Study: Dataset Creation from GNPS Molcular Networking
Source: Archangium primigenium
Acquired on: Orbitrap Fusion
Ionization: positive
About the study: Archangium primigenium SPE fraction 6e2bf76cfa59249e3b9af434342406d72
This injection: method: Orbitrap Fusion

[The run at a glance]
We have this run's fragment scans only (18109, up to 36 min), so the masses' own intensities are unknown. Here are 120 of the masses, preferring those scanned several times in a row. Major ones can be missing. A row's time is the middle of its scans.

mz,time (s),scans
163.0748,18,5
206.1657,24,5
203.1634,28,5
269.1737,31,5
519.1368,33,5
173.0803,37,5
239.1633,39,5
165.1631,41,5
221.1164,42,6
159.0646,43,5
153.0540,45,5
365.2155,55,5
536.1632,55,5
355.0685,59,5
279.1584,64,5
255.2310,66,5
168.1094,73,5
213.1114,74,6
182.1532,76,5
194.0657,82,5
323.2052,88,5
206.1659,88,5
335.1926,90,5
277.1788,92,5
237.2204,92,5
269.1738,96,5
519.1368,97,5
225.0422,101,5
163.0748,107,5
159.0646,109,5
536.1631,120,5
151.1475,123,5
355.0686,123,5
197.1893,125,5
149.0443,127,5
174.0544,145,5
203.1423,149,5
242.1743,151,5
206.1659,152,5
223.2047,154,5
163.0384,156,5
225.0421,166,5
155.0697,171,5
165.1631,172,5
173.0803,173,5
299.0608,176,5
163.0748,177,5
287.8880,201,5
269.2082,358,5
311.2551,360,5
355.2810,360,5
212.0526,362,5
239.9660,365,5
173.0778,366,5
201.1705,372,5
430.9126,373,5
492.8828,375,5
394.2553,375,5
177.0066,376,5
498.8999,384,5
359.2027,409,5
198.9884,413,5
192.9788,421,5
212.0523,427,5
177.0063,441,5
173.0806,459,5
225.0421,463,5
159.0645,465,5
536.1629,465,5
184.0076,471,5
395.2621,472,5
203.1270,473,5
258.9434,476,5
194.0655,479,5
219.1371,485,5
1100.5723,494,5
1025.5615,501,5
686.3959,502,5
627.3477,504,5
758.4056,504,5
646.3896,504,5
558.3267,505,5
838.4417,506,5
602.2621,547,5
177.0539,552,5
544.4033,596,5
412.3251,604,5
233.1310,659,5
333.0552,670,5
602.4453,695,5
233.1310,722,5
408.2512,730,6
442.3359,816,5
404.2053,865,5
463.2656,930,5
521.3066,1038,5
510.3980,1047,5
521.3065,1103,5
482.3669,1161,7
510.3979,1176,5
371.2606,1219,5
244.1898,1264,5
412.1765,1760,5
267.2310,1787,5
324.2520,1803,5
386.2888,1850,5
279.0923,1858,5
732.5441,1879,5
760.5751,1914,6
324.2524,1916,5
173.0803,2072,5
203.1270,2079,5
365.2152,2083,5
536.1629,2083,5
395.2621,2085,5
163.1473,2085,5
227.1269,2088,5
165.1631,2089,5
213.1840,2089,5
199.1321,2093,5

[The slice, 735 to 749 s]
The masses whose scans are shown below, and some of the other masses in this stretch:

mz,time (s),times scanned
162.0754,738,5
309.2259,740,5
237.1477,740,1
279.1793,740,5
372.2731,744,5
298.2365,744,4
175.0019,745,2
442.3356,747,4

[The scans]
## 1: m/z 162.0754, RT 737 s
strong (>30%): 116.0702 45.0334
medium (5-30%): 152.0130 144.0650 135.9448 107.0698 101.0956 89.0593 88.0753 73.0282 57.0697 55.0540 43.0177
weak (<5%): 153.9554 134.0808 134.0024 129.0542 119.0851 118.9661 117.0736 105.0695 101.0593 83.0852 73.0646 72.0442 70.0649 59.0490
Assigned ions: 116.0702 C5H10NO2+, 45.0334 C2H5O+. C6H12NO4+; most likely C6H11NO4 as [M+H]+. No structure assigned.

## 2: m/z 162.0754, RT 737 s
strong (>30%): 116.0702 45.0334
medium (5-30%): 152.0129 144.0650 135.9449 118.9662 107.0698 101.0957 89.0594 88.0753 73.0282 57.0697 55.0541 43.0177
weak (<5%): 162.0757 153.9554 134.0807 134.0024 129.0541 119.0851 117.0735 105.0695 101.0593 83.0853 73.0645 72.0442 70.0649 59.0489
C6H12NO4+; most likely C6H11NO4 as [M+H]+. No structure assigned.

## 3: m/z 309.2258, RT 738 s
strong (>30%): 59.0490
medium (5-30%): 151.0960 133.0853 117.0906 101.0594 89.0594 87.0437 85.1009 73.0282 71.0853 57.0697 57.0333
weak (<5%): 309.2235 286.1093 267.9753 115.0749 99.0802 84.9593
C15H33O6+; most likely C15H32O6 as [M+H]+. No structure assigned. Likely class: Organooxygen compounds.

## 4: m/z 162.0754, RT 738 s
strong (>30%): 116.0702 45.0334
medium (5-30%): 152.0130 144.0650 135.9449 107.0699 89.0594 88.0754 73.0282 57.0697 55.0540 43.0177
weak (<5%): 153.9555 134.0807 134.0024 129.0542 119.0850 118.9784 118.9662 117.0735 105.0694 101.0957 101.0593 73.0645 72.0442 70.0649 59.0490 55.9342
C6H12NO4+; most likely C6H11NO4 as [M+H]+. No structure assigned.

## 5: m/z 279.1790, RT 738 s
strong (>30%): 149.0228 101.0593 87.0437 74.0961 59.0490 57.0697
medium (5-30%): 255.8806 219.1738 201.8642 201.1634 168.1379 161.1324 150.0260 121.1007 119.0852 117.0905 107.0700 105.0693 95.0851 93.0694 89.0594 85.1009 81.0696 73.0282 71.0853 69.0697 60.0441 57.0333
Assigned product ions: 117.0905 C6H13O2+, 107.0700 C4H11O3+, 101.0593 C5H9O2+, 87.0437 C4H7O2+, 59.0490 C3H7O+, 57.0697 C4H9+. The ion is C13H27O6+.

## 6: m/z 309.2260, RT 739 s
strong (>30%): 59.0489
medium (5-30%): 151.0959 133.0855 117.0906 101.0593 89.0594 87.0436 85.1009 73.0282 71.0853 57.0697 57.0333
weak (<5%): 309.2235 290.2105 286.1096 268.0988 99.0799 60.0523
C15H33O6+; most likely C15H32O6 as [M+H]+. No structure assigned.

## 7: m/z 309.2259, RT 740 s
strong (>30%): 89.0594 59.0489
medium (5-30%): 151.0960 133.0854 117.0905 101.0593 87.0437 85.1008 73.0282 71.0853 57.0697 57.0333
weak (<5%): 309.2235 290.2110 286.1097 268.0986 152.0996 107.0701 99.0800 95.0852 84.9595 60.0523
Assigned product ions: 151.0960 C6H15O4+, 101.0593 C5H9O2+, 89.0594 C4H9O2+, 59.0489 C3H7O+. C15H33O6+; most likely C15H32O6 as [M+H]+. No structure assigned.

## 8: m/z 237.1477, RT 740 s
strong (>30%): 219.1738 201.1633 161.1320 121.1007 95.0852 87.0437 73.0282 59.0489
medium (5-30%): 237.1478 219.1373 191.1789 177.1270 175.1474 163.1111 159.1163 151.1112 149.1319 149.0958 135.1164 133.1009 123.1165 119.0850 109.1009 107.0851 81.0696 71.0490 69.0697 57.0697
C14H21O3+; most likely C14H20O3 as [M+H]+. No structure assigned.

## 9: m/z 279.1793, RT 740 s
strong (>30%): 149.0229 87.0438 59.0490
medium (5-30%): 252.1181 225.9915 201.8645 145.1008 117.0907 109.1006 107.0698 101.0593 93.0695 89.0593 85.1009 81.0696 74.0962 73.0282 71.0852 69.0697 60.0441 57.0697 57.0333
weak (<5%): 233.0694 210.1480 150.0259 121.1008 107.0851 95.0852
The ion is C13H27O6+.

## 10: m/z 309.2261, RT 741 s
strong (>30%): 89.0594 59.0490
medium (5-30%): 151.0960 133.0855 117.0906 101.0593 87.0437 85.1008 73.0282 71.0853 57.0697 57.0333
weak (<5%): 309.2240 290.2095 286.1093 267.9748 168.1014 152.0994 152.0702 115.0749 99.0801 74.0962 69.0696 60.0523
Assigned product ions: 101.0593 C5H9O2+, 89.0594 C4H9O2+, 73.0282 C3H5O2+, 59.0490 C3H7O+. C15H33O6+; most likely C15H32O6 as [M+H]+. No structure assigned. Likely class: Organooxygen compounds.

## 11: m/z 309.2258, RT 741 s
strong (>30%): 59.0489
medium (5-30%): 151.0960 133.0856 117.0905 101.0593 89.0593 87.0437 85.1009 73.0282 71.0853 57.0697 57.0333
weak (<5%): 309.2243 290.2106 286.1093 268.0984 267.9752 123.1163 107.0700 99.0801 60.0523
C15H33O6+; most likely C15H32O6 as [M+H]+. No structure assigned.

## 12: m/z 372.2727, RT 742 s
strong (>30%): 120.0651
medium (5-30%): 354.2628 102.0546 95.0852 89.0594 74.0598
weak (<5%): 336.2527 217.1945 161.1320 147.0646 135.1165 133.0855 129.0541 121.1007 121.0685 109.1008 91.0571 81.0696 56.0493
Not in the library, but it fragments like 3-hydroxylauroyl threonine (CCCCCCCCCC(O)CC(=O)NC(C(=O)O)C(C)O) offset by +54.0470 = +C4H6. Ion C20H38NO5+, neutral C20H37NO5. The formula is firmer than the structure.

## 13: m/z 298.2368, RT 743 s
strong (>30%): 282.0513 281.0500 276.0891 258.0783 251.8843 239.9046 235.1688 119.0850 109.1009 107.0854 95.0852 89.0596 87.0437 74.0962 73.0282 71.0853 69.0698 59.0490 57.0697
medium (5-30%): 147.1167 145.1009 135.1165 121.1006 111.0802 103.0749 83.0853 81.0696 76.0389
The ion is C17H32NO3+.

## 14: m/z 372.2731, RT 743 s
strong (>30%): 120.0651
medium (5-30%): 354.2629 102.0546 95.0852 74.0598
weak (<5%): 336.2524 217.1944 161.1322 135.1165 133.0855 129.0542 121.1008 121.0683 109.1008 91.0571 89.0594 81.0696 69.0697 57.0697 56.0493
Peaks explained: 120.0651 C4H10NO3+, 102.0546 C4H8NO2+, 74.0598 C3H8NO+. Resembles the [M+H]+ spectrum of 3-hydroxylauroyl threonine (CCCCCCCCCC(O)CC(=O)NC(C(=O)O)C(C)O, m/z 318.2275); the precursor differs by +C4H6. Likely C20H37NO5, observed as [M+H]+. The formula is firmer than the structure.

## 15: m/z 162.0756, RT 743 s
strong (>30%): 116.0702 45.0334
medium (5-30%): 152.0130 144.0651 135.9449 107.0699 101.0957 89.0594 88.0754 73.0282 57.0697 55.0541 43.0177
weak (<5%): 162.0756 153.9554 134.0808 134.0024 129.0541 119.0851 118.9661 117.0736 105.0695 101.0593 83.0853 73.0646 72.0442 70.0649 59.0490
C6H12NO4+; most likely C6H11NO4 as [M+H]+. No structure assigned. Likely class: Carboxylic acids and derivatives.

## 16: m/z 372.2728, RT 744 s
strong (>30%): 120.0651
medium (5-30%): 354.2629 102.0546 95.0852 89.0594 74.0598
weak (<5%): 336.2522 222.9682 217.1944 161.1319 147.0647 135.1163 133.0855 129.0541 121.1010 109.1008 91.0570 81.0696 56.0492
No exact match. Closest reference: 3-hydroxylauroyl threonine, CCCCCCCCCC(O)CC(=O)NC(C(=O)O)C(C)O ([M+H]+ 318.2275), shifted by +54.0470 (+C4H6). Likely C20H37NO5, observed as [M+H]+. The scaffold is a hypothesis.

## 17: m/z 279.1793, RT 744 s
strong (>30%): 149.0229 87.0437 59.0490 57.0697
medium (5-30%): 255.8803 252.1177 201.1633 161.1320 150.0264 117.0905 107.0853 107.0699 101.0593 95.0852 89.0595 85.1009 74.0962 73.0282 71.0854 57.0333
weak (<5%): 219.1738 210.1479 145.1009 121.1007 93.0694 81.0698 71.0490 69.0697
The ion is C13H27O6+.

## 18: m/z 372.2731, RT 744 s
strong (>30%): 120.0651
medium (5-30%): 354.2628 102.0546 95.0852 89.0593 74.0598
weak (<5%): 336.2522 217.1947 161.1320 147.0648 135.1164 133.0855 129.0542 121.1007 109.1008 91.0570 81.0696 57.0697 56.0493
Assigned ions: 120.0651 C4H10NO3+, 102.0546 C4H8NO2+. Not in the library, but it fragments like 3-hydroxylauroyl threonine (CCCCCCCCCC(O)CC(=O)NC(C(=O)O)C(C)O) offset by +54.0470 = +C4H6. That gives C20H37NO5 ([M+H]+). The scaffold is a hypothesis.

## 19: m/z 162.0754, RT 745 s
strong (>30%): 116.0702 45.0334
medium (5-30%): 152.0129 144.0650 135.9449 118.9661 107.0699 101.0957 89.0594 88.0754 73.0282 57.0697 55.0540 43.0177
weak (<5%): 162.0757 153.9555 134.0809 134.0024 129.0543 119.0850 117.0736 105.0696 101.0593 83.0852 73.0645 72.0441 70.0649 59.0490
C6H12NO4+; most likely C6H11NO4 as [M+H]+. No structure assigned. Likely class: Carboxylic acids and derivatives.

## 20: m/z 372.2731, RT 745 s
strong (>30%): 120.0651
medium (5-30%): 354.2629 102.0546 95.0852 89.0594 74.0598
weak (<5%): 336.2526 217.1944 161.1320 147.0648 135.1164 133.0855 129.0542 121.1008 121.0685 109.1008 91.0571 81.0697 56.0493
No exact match. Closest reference: 3-hydroxyhexadecanoyl threonine, CCCCCCCCCCCCCC(O)CC(=O)NC(C(=O)O)C(C)O ([M+H]+ 374.2901), shifted by -2.0157 (-H2). Likely C20H37NO5, observed as [M+H]+. Most simply two fewer hydrogens (one more ring or double bond), position undetermined. The scaffold is a hypothesis.

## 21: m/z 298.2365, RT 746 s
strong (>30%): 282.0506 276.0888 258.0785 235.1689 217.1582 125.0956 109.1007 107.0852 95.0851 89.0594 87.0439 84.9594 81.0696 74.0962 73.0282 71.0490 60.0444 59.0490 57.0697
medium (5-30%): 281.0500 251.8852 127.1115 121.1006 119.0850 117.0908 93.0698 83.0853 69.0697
The ion is C17H32NO3+.

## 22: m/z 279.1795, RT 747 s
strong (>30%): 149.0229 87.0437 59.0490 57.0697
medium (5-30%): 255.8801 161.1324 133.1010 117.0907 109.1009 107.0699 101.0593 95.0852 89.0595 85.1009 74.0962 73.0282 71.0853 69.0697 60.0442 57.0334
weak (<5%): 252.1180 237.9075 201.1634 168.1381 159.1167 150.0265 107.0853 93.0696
The ion is C13H27O6+.

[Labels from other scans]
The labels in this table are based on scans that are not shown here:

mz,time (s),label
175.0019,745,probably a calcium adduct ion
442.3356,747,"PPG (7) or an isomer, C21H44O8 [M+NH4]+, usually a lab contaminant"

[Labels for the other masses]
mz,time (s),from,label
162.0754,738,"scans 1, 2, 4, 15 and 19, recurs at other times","probably C6H11NO4 [M+H]+ (perhaps background, or a peak's tail)"
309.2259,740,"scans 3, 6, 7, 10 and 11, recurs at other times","probably C15H32O6 [M+H]+ (perhaps background, or a peak's tail)"
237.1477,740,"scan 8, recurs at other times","probably C14H20O3 [M+H]+ (perhaps background, or a peak's tail)"
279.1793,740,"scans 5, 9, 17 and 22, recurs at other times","C13H27O6+ (perhaps background, or a peak's tail)"
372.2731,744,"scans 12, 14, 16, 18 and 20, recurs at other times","probably C20H37NO5 [M+H]+ (perhaps background, or a peak's tail)"
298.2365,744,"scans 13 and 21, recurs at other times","C17H32NO3+ (perhaps background, or a peak's tail)"